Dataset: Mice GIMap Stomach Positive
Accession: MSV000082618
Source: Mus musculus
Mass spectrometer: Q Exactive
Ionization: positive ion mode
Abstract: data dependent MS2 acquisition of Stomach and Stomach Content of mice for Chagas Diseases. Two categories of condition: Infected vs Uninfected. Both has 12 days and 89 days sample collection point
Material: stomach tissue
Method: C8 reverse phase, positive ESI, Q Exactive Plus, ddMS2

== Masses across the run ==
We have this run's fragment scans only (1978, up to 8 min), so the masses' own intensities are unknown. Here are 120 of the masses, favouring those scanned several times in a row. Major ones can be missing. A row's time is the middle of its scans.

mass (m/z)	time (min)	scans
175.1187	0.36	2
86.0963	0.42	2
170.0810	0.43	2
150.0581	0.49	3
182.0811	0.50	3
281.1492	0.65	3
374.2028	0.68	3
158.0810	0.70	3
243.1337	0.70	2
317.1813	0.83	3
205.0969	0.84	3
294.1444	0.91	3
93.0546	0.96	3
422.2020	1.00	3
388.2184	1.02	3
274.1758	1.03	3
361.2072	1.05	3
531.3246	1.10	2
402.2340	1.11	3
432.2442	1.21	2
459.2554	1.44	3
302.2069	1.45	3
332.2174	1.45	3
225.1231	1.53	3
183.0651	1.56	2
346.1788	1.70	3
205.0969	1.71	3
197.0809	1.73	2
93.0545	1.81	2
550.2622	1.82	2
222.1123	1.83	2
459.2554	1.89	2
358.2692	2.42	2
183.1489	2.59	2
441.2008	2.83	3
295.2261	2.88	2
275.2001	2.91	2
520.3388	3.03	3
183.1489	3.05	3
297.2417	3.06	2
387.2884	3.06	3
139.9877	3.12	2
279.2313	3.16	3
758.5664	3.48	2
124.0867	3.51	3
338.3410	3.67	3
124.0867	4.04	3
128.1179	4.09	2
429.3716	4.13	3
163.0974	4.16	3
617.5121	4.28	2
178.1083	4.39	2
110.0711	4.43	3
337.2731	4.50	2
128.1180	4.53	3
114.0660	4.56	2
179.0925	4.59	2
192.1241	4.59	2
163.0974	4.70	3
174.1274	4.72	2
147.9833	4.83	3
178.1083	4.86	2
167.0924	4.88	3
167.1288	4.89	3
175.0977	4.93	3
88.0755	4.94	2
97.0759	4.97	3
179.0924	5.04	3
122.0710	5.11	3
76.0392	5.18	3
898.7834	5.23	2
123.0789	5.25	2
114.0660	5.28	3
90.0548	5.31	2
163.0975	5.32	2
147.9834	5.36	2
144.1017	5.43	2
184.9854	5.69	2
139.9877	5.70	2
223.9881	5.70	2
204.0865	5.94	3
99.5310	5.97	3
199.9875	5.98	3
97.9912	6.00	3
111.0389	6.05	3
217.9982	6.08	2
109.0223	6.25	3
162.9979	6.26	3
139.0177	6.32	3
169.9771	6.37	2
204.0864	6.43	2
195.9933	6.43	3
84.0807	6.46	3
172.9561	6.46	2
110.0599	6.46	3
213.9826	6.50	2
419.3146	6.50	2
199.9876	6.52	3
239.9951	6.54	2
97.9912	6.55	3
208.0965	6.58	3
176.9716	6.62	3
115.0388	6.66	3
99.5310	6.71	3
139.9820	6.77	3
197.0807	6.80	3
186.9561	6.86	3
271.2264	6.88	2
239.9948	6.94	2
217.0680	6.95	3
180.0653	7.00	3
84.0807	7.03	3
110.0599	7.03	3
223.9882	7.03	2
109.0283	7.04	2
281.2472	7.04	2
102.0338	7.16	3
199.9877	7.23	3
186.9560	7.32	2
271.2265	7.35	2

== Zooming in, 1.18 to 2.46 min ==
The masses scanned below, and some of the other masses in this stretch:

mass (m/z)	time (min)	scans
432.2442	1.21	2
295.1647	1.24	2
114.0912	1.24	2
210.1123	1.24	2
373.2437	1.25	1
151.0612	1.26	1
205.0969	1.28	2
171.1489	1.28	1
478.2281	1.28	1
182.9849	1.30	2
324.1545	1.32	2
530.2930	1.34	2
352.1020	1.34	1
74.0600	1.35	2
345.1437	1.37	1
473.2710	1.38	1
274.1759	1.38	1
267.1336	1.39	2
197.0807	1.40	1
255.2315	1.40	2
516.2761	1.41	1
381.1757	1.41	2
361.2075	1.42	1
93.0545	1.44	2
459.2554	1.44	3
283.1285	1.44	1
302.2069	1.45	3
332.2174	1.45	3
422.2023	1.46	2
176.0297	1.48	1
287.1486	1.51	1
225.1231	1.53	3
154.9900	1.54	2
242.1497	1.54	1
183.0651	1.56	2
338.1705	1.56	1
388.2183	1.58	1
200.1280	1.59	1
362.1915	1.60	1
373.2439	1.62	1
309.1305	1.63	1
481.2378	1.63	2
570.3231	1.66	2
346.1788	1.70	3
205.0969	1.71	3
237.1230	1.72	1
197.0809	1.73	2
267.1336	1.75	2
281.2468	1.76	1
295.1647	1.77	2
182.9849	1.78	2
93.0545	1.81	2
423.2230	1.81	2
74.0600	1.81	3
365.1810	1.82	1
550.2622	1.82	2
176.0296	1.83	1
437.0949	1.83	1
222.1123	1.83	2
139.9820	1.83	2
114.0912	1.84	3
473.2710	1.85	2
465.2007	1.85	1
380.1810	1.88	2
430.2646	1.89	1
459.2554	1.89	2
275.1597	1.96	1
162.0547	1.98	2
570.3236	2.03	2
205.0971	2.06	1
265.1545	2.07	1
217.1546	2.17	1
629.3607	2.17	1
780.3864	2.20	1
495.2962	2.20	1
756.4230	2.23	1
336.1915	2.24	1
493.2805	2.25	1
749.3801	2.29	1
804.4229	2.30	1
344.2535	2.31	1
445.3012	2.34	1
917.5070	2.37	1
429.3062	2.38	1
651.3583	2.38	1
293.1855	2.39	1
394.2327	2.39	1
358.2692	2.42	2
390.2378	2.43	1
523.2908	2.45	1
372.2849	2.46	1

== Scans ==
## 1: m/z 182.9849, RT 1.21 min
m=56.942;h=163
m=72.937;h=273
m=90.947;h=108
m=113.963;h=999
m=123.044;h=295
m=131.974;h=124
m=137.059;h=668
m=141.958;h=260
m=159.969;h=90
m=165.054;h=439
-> Reads as inorganic or metal-containing ion.

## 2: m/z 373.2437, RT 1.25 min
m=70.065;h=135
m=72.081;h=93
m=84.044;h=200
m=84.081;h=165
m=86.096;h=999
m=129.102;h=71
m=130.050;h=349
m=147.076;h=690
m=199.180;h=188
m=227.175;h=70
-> Tentatively Ile-Ile-Gln, CCC(C)C(N)C(=O)NC(C(=O)NC(CCC(N)=O)C(=O)O)C(C)CC or a related isomer (C17H32N4O5, [M+H]+).
Chance of each structure for C17H32N4O5 [M+H]+:
- Ile-Ile-Gln, CCC(C)C(N)C(=O)NC(C(=O)NC(CCC(N)=O)C(=O)O)C(C)CC: 0.12
- Ile-Leu-Gln, CCC(C)C(N)C(=O)NC(CC(C)C)C(=O)NC(CCC(N)=O)C(=O)O: 0.04
- Leu-Leu-Gln, CC(C)CC(N)C(=O)NC(CC(C)C)C(=O)NC(CCC(N)=O)C(=O)O: 0.03
- not listed: 0.81
Peak formulas, by exact mass:
- m/z 227.175 C12H23N2O2+
- m/z 199.180 C11H23N2O+
- m/z 147.076 C5H11N2O3+
- m/z 130.050 C5H8NO3+
- m/z 129.102 C6H13N2O+
- m/z 86.096 C5H12N+
- m/z 84.081 C5H10N+
- m/z 84.044 C4H6NO+
- m/z 72.081 C4H10N+
- m/z 70.065 C4H8N+

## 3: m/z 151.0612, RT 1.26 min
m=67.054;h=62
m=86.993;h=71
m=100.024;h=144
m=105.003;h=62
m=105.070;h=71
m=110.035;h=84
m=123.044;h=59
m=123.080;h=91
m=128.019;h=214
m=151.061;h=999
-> Composition C6H7N4O+; not identified further.

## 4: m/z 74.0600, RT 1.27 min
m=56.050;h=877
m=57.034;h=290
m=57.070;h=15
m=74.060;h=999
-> [M+H]+ of C3H7NO; best candidate, uncertain: Aminoacetone, CC(=O)CN.
Chance of each structure for C3H7NO [M+H]+:
- Aminoacetone, CC(=O)CN: 0.52
- not listed: 0.48
Peak formulas, by exact mass:
- m/z 74.060 C3H8NO+ precursor
- m/z 57.034 C3H5O+ (loss of NH3)
- m/z 56.050 C3H6N+ (loss of H2O)

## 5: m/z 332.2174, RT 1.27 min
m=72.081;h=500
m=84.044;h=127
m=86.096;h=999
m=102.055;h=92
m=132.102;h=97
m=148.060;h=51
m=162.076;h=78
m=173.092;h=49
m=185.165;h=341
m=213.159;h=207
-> Ion C15H30N3O5+, likely [M+H]+ of C15H29N3O5; structure open.
Chance of each structure for C15H29N3O5 [M+H]+:
- Ile-Ile-Ser, CCC(C)C(N)C(=O)NC(C(=O)NC(CO)C(=O)O)C(C)CC: 0.09
- Ile-Leu-Ser, CCC(C)C(N)C(=O)NC(CC(C)C)C(=O)NC(CO)C(=O)O: 0.08
- Leu-Ile-Ser, CCC(C)C(NC(=O)C(N)CC(C)C)C(=O)NC(CO)C(=O)O: 0.07
- Leu-Leu-Ser, CC(C)CC(N)C(=O)NC(CC(C)C)C(=O)NC(CO)C(=O)O: 0.05
- not listed: 0.71
Peak formulas, by exact mass:
- m/z 213.159 C11H21N2O2+
- m/z 185.165 C10H21N2O+
- m/z 173.092 C7H13N2O3+
- m/z 162.076 C6H12NO4+
- m/z 148.060 C5H10NO4+
- m/z 132.102 C6H14NO2+
- m/z 102.055 C4H8NO2+
- m/z 86.096 C5H12N+
- m/z 84.044 C4H6NO+
- m/z 72.081 C4H10N+

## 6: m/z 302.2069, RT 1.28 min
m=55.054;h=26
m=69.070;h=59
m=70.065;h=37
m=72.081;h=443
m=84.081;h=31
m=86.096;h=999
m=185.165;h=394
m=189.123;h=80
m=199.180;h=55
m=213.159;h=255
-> Tentatively Ile-Val-Ala, CCC(C)C(N)C(=O)NC(C(=O)NC(C)C(=O)O)C(C)C or a related isomer (C14H27N3O4, [M+H]+).
Chance of each structure for C14H27N3O4 [M+H]+:
- Ile-Val-Ala, CCC(C)C(N)C(=O)NC(C(=O)NC(C)C(=O)O)C(C)C: 0.24
- Val-Ile-Ala, CCC(C)C(NC(=O)C(N)C(C)C)C(=O)NC(C)C(=O)O: 0.04
- Leu-Val-Ala, CC(C)CC(N)C(=O)NC(C(=O)NC(C)C(=O)O)C(C)C: 0.03
- not listed: 0.69
Peak formulas, by exact mass:
- m/z 213.159 C11H21N2O2+ (loss of C3H7NO2)
- m/z 199.180 C11H23N2O+
- m/z 189.123 C8H17N2O3+
- m/z 185.165 C10H21N2O+
- m/z 86.096 C5H12N+
- m/z 72.081 C4H10N+
- m/z 69.070 C5H9+

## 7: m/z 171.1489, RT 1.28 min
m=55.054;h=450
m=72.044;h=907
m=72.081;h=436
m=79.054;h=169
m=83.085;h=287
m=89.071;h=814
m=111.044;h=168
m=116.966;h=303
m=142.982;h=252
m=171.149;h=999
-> Ion C9H19N2O+, likely [M+H]+ of C9H18N2O; structure open.
Chance of each structure for C9H18N2O [M+H]+:
- 3-Cyclohexyl-1,1-dimethylurea, CN(C)C(=O)NC1CCCCC1: 0.26
- [(E)-hex-2-enyl] N,N-dimethylcarbamimidate, CCCC=CCOC(=N)N(C)C: 0.06
- not listed: 0.68
Peak formulas, by exact mass:
- m/z 171.149 C9H19N2O+ precursor
- m/z 89.071 C3H9N2O+ (loss of C6H10)
- m/z 83.085 C6H11+ (loss of C3H8N2O)
- m/z 79.054 C6H7+
- m/z 72.081 C4H10N+ (loss of C5H9NO)
- m/z 72.044 C3H6NO+ (loss of C6H13N)
- m/z 55.054 C4H7+

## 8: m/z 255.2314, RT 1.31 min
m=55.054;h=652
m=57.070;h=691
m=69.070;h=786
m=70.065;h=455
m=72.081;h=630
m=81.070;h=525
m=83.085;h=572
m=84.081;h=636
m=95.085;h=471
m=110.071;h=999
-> Small ions: 95.085 C7H11+, 83.085 C6H11+, 81.070 C6H9+, 69.070 C5H9+, 57.070 C4H9+, 55.054 C4H7+.

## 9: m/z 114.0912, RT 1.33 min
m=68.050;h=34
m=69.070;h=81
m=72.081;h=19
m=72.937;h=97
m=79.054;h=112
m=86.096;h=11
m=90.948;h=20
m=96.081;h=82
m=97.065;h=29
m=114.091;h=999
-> [M+H]+ of C6H11NO; best candidate, uncertain: Caprolactam, OC1=NCCCCC1.
Chance of each structure:
- Caprolactam, OC1=NCCCCC1 as [M+H]+: 0.53
- Aminocaproic acid, NCCCCCC(=O)O as [M+H-H2O]+: 0.04
- not listed: 0.43
Peak formulas, by exact mass:
- m/z 114.091 C6H12NO+ precursor
- m/z 97.065 C6H9O+ (loss of NH3)
- m/z 96.081 C6H10N+ (loss of H2O)
- m/z 86.096 C5H12N+ (loss of CO)
- m/z 79.054 C6H7+ (loss of H2O + NH3)
- m/z 72.081 C4H10N+ (loss of C2H2O)
- m/z 69.070 C5H9+ (loss of CH3NO)
- m/z 68.050 C4H6N+ (loss of C2H6O)

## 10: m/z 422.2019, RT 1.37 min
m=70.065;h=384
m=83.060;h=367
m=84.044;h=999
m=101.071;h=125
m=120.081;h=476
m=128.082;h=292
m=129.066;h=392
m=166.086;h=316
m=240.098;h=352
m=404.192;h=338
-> Likely Gln-Gln-Phe, NC(=O)CCC(N)C(=O)NC(CCC(N)=O)C(=O)NC(Cc1ccccc1)C(=O)O or a close isomer (C19H27N5O6, [M+H]+).
Peak formulas, by exact mass:
- m/z 404.192 C19H26N5O5+ (loss of H2O)
- m/z 240.098 C10H14N3O4+
- m/z 166.086 C9H12NO2+
- m/z 129.066 C5H9N2O2+
- m/z 128.082 C5H10N3O+
- m/z 120.081 C8H10N+
- m/z 101.071 C4H9N2O+
- m/z 84.044 C4H6NO+
- m/z 83.060 C4H7N2+
- m/z 70.065 C4H8N+

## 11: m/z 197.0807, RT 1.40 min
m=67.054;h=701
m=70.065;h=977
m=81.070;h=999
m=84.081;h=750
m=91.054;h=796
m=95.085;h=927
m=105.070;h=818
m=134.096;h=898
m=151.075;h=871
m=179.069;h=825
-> Neutral losses: H2O to 179.069, CH2O2 to 151.075. Small ions: 151.075 C9H11O2+, 134.096 C9H12N+, 105.070 C8H9+, 95.085 C7H11+, 91.054 C7H7+, 81.070 C6H9+, 67.054 C5H7+. Possible markers: 91.054 (benzyl or tropylium).

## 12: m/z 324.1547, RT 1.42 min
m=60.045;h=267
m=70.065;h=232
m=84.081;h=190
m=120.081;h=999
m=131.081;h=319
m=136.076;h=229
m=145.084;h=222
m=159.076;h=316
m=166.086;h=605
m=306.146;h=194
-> Likely Ala-Ser-Phe, CC(N)C(=O)NC(CO)C(=O)NC(Cc1ccccc1)C(=O)O or a close isomer (C15H21N3O5, [M+H]+). Likely class: Polypeptides.
Peak formulas, by exact mass:
- m/z 166.086 C9H12NO2+
- m/z 159.076 C6H11N2O3+
- m/z 136.076 C8H10NO+
- m/z 131.081 C5H11N2O2+
- m/z 120.081 C8H10N+
- m/z 84.081 C5H10N+
- m/z 70.065 C4H8N+
- m/z 60.045 C2H6NO+

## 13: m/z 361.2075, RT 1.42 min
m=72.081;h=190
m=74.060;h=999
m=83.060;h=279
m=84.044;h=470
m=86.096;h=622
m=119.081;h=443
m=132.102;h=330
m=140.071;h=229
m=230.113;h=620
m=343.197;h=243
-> Ion C15H29N4O6+, likely [M+H]+ of C15H28N4O6; structure open.
Chance of each structure for C15H28N4O6 [M+H]+:
- Thr-Gln-Leu, CC(C)CC(NC(=O)C(CCC(N)=O)NC(=O)C(N)C(C)O)C(=O)O: 0.17
- Thr-Gln-Ile, CCC(C)C(NC(=O)C(CCC(N)=O)NC(=O)C(N)C(C)O)C(=O)O: 0.09
- not listed: 0.74
Peak formulas, by exact mass:
- m/z 343.197 C15H27N4O5+ (loss of H2O)
- m/z 230.113 C9H16N3O4+
- m/z 140.071 C7H10NO2+
- m/z 132.102 C6H14NO2+
- m/z 119.081 C4H11N2O2+
- m/z 86.096 C5H12N+
- m/z 84.044 C4H6NO+
- m/z 83.060 C4H7N2+
- m/z 74.060 C3H8NO+
- m/z 72.081 C4H10N+

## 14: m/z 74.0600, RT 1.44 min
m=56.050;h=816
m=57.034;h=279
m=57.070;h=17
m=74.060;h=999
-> Composition C3H8NO+; not identified further. May be an in-source fragment.
Peak formulas, by exact mass:
- m/z 74.060 C3H8NO+ precursor
- m/z 57.034 C3H5O+ (loss of NH3)
- m/z 56.050 C3H6N+ (loss of H2O)

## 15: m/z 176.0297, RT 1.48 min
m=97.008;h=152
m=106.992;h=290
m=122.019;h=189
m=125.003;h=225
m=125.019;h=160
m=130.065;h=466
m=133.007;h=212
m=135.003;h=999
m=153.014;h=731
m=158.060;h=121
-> Unassigned.

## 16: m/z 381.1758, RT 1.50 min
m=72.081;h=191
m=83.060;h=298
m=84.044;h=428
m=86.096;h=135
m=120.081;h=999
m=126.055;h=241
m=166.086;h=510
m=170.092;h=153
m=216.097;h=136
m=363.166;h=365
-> Likely Gln-Ser-Phe, NC(=O)CCC(N)C(=O)NC(CO)C(=O)NC(Cc1ccccc1)C(=O)O or a close isomer (C17H24N4O6, [M+H]+).
Peak formulas, by exact mass:
- m/z 363.166 C17H23N4O5+ (loss of H2O)
- m/z 216.097 C8H14N3O4+
- m/z 170.092 C7H12N3O2+
- m/z 166.086 C9H12NO2+
- m/z 126.055 C6H8NO2+
- m/z 120.081 C8H10N+
- m/z 86.096 C5H12N+
- m/z 84.044 C4H6NO+
- m/z 83.060 C4H7N2+
- m/z 72.081 C4H10N+

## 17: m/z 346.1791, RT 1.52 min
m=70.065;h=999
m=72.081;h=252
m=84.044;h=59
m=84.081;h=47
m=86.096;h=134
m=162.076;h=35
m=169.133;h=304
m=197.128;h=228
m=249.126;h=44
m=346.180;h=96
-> Likely Pro-Val-Met, CSCCC(NC(=O)C(NC(=O)C1CCCN1)C(C)C)C(=O)O or a close isomer (C15H27N3O4S, [M+H]+).
Peak formulas, by exact mass:
- m/z 346.180 C15H28N3O4S+ precursor
- m/z 249.126 C10H21N2O3S+ (loss of C5H7NO)
- m/z 197.128 C10H17N2O2+
- m/z 169.133 C9H17N2O+
- m/z 86.096 C5H12N+
- m/z 84.081 C5H10N+
- m/z 84.044 C4H6NO+
- m/z 72.081 C4H10N+
- m/z 70.065 C4H8N+

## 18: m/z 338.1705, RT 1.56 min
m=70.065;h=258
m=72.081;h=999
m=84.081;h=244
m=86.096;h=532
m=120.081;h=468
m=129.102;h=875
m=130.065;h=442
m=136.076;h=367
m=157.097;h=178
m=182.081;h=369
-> Tentatively Val-Gly-Tyr, CC(C)C(N)C(=O)NCC(=O)NC(Cc1ccc(O)cc1)C(=O)O or a related isomer (C16H23N3O5, [M+H]+).
Chance of each structure for C16H23N3O5 [M+H]+:
- Val-Gly-Tyr, CC(C)C(N)C(=O)NCC(=O)NC(Cc1ccc(O)cc1)C(=O)O: 0.34
- Gly-Val-Tyr, CC(C)C(NC(=O)CN)C(=O)NC(Cc1ccc(O)cc1)C(=O)O: 0.08
- not listed: 0.58
Peak formulas, by exact mass:
- m/z 182.081 C9H12NO3+
- m/z 157.097 C7H13N2O2+
- m/z 136.076 C8H10NO+
- m/z 130.065 C9H8N+
- m/z 129.102 C6H13N2O+
- m/z 120.081 C8H10N+
- m/z 86.096 C5H12N+
- m/z 84.081 C5H10N+
- m/z 72.081 C4H10N+
- m/z 70.065 C4H8N+

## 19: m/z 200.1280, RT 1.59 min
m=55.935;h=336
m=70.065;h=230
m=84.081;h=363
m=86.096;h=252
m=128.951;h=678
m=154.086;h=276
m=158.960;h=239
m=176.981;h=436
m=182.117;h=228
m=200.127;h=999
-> Best ion formula, uncertain: C10H18NO3+. This scan alone may not settle the call.
Peak formulas, by exact mass:
- m/z 200.127 C10H18NO3+ precursor
- m/z 182.117 C10H16NO2+ (loss of H2O)
- m/z 154.086 C8H12NO2+ (loss of C2H6O)
- m/z 86.096 C5H12N+
- m/z 84.081 C5H10N+
- m/z 70.065 C4H8N+

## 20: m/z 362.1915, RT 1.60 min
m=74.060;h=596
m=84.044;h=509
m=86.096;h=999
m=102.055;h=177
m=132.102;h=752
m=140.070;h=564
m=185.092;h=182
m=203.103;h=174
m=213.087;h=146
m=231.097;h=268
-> Ion C15H28N3O7+, likely [M+H]+ of C15H27N3O7; structure open. Likely class: Polypeptides.
Chance of each structure for C15H27N3O7 [M+H]+:
- Thr-Glu-Leu, CC(C)CC(NC(=O)C(CCC(=O)O)NC(=O)C(N)C(C)O)C(=O)O: 0.25
- Thr-Glu-Ile, CCC(C)C(NC(=O)C(CCC(=O)O)NC(=O)C(N)C(C)O)C(=O)O: 0.09
- not listed: 0.66
Peak formulas, by exact mass:
- m/z 231.097 C9H15N2O5+
- m/z 213.087 C9H13N2O4+
- m/z 203.103 C8H15N2O4+
- m/z 185.092 C8H13N2O3+
- m/z 140.070 C7H10NO2+
- m/z 132.102 C6H14NO2+
- m/z 102.055 C4H8NO2+
- m/z 86.096 C5H12N+
- m/z 84.044 C4H6NO+
- m/z 74.060 C3H8NO+

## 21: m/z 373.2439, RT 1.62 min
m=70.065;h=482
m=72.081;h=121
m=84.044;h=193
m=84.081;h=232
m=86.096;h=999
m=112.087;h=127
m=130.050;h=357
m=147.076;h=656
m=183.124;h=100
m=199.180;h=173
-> Tentatively Ile-Ile-Gln, CCC(C)C(N)C(=O)NC(C(=O)NC(CCC(N)=O)C(=O)O)C(C)CC or a related isomer (C17H32N4O5, [M+H]+).
Chance of each structure for C17H32N4O5 [M+H]+:
- Ile-Ile-Gln, CCC(C)C(N)C(=O)NC(C(=O)NC(CCC(N)=O)C(=O)O)C(C)CC: 0.16
- Ile-Leu-Gln, CCC(C)C(N)C(=O)NC(CC(C)C)C(=O)NC(CCC(N)=O)C(=O)O: 0.05
- Leu-Ile-Gln, CCC(C)C(NC(=O)C(N)CC(C)C)C(=O)NC(CCC(N)=O)C(=O)O: 0.04
- Leu-Leu-Gln, CC(C)CC(N)C(=O)NC(CC(C)C)C(=O)NC(CCC(N)=O)C(=O)O: 0.04
- not listed: 0.71
Peak formulas, by exact mass:
- m/z 199.180 C11H23N2O+
- m/z 183.124 C8H15N4O+
- m/z 147.076 C5H11N2O3+
- m/z 130.050 C5H8NO3+
- m/z 112.087 C5H10N3+
- m/z 86.096 C5H12N+
- m/z 84.081 C5H10N+
- m/z 84.044 C4H6NO+
- m/z 72.081 C4H10N+
- m/z 70.065 C4H8N+

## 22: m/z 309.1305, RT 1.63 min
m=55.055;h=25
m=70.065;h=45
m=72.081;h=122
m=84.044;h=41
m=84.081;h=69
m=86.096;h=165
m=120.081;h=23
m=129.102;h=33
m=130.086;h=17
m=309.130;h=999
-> Small ions: 130.086 C6H12NO2+, 129.102 C6H13N2O+, 120.081 C8H10N+, 86.096 C5H12N+, 84.081 C5H10N+, 84.044 C4H6NO+, 72.081 C4H10N+, 70.065 C4H8N+, 55.055 C4H7+. Possible markers: 86.096 (leucine or isoleucine immonium), 84.081 (lysine or pipecolate immonium), 84.044 (glutamate or glutamine fragment). Formula candidates: C12H17N6O4+ 0.12.

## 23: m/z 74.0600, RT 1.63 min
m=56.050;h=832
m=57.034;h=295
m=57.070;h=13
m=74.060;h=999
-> Composition C3H8NO+; not identified further. May be an in-source fragment.
Peak formulas, by exact mass:
- m/z 74.060 C3H8NO+ precursor
- m/z 57.034 C3H5O+ (loss of NH3)
- m/z 56.050 C3H6N+ (loss of H2O)

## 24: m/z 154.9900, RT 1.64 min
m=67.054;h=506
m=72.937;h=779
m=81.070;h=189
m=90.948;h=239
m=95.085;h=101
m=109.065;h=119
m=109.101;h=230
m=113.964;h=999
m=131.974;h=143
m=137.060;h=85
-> Likely iron adduct ion: FeC4H7N2O+.

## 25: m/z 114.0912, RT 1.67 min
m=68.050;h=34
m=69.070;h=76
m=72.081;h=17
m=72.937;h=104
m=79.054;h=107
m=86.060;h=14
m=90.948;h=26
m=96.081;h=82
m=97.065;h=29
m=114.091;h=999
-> [M+H]+ of C6H11NO; best candidate, uncertain: Caprolactam, OC1=NCCCCC1.
Chance of each structure:
- Caprolactam, OC1=NCCCCC1 as [M+H]+: 0.53
- Aminocaproic acid, NCCCCCC(=O)O as [M+H-H2O]+: 0.04
- not listed: 0.43
Peak formulas, by exact mass:
- m/z 114.091 C6H12NO+ precursor
- m/z 97.065 C6H9O+ (loss of NH3)
- m/z 96.081 C6H10N+ (loss of H2O)
- m/z 86.060 C4H8NO+ (loss of C2H4)
- m/z 79.054 C6H7+ (loss of H2O + NH3)
- m/z 72.081 C4H10N+ (loss of C2H2O)
- m/z 69.070 C5H9+ (loss of CH3NO)
- m/z 68.050 C4H6N+ (loss of C2H6O)

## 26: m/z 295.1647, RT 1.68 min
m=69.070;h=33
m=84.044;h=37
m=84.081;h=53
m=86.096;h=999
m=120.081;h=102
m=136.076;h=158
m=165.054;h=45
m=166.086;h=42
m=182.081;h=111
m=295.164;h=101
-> Tentatively H-Leu-Tyr-OH, CC(C)CC(N)C(=O)NC(Cc1ccc(O)cc1)C(=O)O or a related isomer (C15H22N2O4, [M+H]+). Likely class: Carboxylic acids and derivatives.
Peak formulas, by exact mass:
- m/z 295.164 C15H23N2O4+ precursor
- m/z 182.081 C9H12NO3+
- m/z 166.086 C9H12NO2+
- m/z 165.054 C9H9O3+
- m/z 136.076 C8H10NO+
- m/z 120.081 C8H10N+
- m/z 86.096 C5H12N+
- m/z 84.081 C5H10N+

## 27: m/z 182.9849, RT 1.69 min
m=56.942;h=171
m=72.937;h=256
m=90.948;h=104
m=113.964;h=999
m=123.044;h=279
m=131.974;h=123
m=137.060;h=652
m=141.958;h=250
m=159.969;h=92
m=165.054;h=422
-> Reads as inorganic or metal-containing ion.

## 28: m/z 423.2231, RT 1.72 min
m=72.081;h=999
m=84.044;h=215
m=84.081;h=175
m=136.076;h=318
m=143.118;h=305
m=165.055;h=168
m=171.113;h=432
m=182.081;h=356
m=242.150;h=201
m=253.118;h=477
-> Likely CC(NC(=O)C(C)NC(=O)C(N)C(C)C)C(=O)NC(Cc1ccc(O)cc1)C(=O)O or a close isomer (C20H30N4O6, [M+H]+).
Peak formulas, by exact mass:
- m/z 253.118 C12H17N2O4+
- m/z 242.150 C11H20N3O3+
- m/z 182.081 C9H12NO3+
- m/z 171.113 C8H15N2O2+
- m/z 165.055 C9H9O3+
- m/z 143.118 C7H15N2O+
- m/z 136.076 C8H10NO+
- m/z 84.081 C5H10N+
- m/z 84.044 C4H6NO+
- m/z 72.081 C4H10N+

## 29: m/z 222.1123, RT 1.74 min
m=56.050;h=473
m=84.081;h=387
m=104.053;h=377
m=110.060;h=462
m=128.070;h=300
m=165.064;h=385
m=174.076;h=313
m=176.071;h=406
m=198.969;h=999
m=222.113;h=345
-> Best ion formula, uncertain: C12H16NO3+. This scan alone may not settle the call.
Peak formulas, by exact mass:
- m/z 222.113 C12H16NO3+ precursor
- m/z 176.071 C10H10NO2+ (loss of C2H6O)
- m/z 128.070 C6H10NO2+ (loss of C6H6O)
- m/z 110.060 C6H8NO+
- m/z 84.081 C5H10N+
- m/z 56.050 C3H6N+

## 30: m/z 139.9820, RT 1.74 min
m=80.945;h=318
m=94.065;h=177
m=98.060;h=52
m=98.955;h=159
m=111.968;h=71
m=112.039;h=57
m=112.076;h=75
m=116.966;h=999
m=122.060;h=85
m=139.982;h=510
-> Reads as inorganic or metal-containing ion.

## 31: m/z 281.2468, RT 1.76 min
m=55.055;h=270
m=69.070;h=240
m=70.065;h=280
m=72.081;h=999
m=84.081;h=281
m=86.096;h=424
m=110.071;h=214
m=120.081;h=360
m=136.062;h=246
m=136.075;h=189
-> Small ions: 72.081 C4H10N+, 70.065 C4H8N+, 69.070 C5H9+, 55.055 C4H7+. Possible markers: 70.065 (proline immonium).

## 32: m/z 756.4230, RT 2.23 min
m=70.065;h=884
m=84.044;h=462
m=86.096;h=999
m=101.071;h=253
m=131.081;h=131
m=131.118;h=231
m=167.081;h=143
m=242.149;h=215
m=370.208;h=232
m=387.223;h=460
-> Ion C33H58N9O11+, likely [M+H]+ of C33H57N9O11; structure open.
Peak formulas, by exact mass:
- m/z 242.149 C11H20N3O3+
- m/z 167.081 C8H11N2O2+
- m/z 131.118 C6H15N2O+
- m/z 131.081 C5H11N2O2+
- m/z 101.071 C4H9N2O+
- m/z 86.096 C5H12N+
- m/z 84.044 C4H6NO+
- m/z 70.065 C4H8N+

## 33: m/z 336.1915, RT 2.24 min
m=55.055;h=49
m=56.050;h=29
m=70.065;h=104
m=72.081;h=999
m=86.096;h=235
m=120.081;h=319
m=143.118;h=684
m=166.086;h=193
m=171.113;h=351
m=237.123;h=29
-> Ion C17H26N3O4+, likely [M+H]+ of C17H25N3O4; structure open.
Chance of each structure for C17H25N3O4 [M+H]+:
- Ala-Val-Phe, CC(N)C(=O)NC(C(=O)NC(Cc1ccccc1)C(=O)O)C(C)C: 0.24
- Val-Ala-Phe, CC(NC(=O)C(N)C(C)C)C(=O)NC(Cc1ccccc1)C(=O)O: 0.22
- not listed: 0.54
Peak formulas, by exact mass:
- m/z 171.113 C8H15N2O2+
- m/z 166.086 C9H12NO2+
- m/z 143.118 C7H15N2O+
- m/z 120.081 C8H10N+
- m/z 86.096 C5H12N+
- m/z 72.081 C4H10N+
- m/z 70.065 C4H8N+
- m/z 55.055 C4H7+

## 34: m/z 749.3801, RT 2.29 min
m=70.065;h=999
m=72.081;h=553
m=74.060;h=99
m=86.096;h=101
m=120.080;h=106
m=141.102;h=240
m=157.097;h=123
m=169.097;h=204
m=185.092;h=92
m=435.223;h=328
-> Ion C34H53N8O11+, likely [M+H]+ of C34H52N8O11; structure open.
Peak formulas, by exact mass:
- m/z 185.092 C8H13N2O3+
- m/z 169.097 C8H13N2O2+
- m/z 157.097 C7H13N2O2+
- m/z 141.102 C7H13N2O+
- m/z 120.080 C8H10N+
- m/z 86.096 C5H12N+
- m/z 74.060 C3H8NO+
- m/z 72.081 C4H10N+
- m/z 70.065 C4H8N+

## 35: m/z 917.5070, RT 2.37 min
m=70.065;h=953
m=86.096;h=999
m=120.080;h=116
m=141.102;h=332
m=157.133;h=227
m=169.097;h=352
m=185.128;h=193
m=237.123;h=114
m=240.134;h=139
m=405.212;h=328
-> Small ions: 169.097 C8H13N2O2+, 157.133 C8H17N2O+, 141.102 C7H13N2O+, 120.080 C8H10N+, 86.096 C5H12N+, 70.065 C4H8N+. Possible markers: 86.096 (leucine or isoleucine immonium), 70.065 (proline immonium).

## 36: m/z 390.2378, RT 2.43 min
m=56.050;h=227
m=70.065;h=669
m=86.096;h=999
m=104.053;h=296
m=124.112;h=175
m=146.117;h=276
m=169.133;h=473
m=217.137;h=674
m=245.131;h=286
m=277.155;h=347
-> Ion C21H32N3O4+, likely [M+H]+ of C21H31N3O4; structure open. This scan alone may not settle the call.
Chance of each structure for C21H31N3O4 [M+H]+:
- COC(=O)C(Cc1ccccc1)NC(=O)C1CCCN1C(=O)C(N)CC(C)C (in silico): 0.18
- not listed: 0.82
Peak formulas, by exact mass:
- m/z 245.131 C19H17+
- m/z 169.133 C9H17N2O+
- m/z 146.117 C7H16NO2+
- m/z 124.112 C8H14N+
- m/z 86.096 C5H12N+
- m/z 70.065 C4H8N+
- m/z 56.050 C3H6N+

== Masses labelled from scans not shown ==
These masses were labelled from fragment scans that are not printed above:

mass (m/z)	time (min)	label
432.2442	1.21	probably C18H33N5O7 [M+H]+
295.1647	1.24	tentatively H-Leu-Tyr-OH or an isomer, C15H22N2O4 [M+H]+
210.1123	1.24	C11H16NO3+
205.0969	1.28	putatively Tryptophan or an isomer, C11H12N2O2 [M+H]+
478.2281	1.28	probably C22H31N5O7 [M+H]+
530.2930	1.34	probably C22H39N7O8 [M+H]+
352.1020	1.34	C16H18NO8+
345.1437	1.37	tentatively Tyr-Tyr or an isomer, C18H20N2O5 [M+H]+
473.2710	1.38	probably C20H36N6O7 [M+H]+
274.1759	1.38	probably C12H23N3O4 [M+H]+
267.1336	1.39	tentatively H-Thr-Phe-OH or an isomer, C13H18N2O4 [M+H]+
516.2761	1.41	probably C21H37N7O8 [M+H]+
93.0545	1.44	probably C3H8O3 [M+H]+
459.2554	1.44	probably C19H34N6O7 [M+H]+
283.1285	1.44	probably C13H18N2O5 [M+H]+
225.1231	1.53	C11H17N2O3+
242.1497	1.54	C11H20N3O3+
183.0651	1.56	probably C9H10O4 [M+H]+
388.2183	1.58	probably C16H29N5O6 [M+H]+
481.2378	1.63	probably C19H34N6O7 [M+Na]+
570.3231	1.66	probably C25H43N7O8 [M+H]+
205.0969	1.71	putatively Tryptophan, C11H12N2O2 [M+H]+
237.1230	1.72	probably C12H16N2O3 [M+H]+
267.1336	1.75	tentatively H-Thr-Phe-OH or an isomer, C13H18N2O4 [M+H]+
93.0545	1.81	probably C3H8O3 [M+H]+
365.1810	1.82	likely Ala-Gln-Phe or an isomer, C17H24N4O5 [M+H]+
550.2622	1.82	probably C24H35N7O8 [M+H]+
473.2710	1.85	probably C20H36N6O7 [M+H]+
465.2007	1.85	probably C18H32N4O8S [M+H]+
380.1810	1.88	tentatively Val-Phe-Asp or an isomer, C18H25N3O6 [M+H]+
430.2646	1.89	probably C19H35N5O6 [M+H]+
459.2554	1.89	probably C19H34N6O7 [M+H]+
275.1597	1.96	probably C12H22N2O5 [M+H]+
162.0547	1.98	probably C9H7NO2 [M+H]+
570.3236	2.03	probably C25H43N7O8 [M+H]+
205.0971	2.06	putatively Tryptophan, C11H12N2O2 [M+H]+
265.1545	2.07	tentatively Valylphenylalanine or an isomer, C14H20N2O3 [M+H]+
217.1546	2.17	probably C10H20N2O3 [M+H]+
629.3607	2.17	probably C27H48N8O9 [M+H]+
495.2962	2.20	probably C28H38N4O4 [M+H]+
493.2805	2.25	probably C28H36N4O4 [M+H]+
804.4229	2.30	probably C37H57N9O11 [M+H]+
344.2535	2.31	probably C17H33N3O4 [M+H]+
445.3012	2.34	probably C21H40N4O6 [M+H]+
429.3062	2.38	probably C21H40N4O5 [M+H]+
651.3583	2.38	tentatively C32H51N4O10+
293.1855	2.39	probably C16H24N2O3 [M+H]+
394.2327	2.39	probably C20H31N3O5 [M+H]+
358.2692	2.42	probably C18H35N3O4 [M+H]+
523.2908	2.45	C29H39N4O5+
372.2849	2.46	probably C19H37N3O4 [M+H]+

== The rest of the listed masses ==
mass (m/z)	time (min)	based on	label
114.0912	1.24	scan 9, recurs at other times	tentatively Caprolactam, C6H11NO [M+H]+, usually a lab contaminant (perhaps background, or a peak's tail)
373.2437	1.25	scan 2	tentatively Ile-Ile-Gln or an isomer, C17H32N4O5 [M+H]+
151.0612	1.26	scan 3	probably C6H7N4O+
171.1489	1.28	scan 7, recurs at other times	probably C9H18N2O [M+H]+ (perhaps background, or a peak's tail)
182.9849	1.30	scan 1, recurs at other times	probably an inorganic or metal-containing ion (perhaps background, or a peak's tail)
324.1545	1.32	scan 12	likely Ala-Ser-Phe or an isomer, C15H21N3O5 [M+H]+
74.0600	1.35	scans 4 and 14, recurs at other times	tentatively Aminoacetone, C3H7NO [M+H]+ (perhaps background, or a peak's tail)
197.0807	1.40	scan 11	unknown
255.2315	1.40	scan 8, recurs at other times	unknown (perhaps background, or a peak's tail)
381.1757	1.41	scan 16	likely Gln-Ser-Phe or an isomer, C17H24N4O6 [M+H]+
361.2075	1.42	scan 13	probably C15H28N4O6 [M+H]+
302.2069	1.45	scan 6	tentatively Ile-Val-Ala or an isomer, C14H27N3O4 [M+H]+
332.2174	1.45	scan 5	probably C15H29N3O5 [M+H]+
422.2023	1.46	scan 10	likely Gln-Gln-Phe or an isomer, C19H27N5O6 [M+H]+
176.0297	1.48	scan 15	unknown
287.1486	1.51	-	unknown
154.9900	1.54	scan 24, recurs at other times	probably an iron adduct ion (perhaps background, or a peak's tail)
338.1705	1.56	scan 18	tentatively Val-Gly-Tyr or an isomer, C16H23N3O5 [M+H]+
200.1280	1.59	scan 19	tentatively C10H18NO3+
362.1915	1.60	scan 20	probably C15H27N3O7 [M+H]+
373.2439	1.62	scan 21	tentatively Ile-Ile-Gln or an isomer, C17H32N4O5 [M+H]+
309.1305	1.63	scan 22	unknown
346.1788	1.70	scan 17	likely Pro-Val-Met or an isomer, C15H27N3O4S [M+H]+
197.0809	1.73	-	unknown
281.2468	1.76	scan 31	unknown
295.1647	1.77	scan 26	tentatively H-Leu-Tyr-OH or an isomer, C15H22N2O4 [M+H]+
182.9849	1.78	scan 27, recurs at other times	probably an inorganic or metal-containing ion (perhaps background, or a peak's tail)
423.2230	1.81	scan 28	likely CC(NC(=O)C(C)NC(=O)C(N)C(C)C)C(=O)NC(Cc1ccc(O)cc1)C(=O)O or an isomer, C20H30N4O6 [M+H]+
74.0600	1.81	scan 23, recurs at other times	C3H8NO+ (perhaps background, or a peak's tail)
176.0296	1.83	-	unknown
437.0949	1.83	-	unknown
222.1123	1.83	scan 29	tentatively C12H16NO3+
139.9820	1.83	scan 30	probably an inorganic or metal-containing ion
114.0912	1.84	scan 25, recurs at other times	tentatively Caprolactam, C6H11NO [M+H]+, usually a lab contaminant (perhaps background, or a peak's tail)
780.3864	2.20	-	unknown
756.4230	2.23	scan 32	probably C33H57N9O11 [M+H]+
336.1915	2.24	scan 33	probably C17H25N3O4 [M+H]+
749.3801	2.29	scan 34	probably C34H52N8O11 [M+H]+
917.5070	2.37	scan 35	unknown
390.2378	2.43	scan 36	probably C21H31N3O4 [M+H]+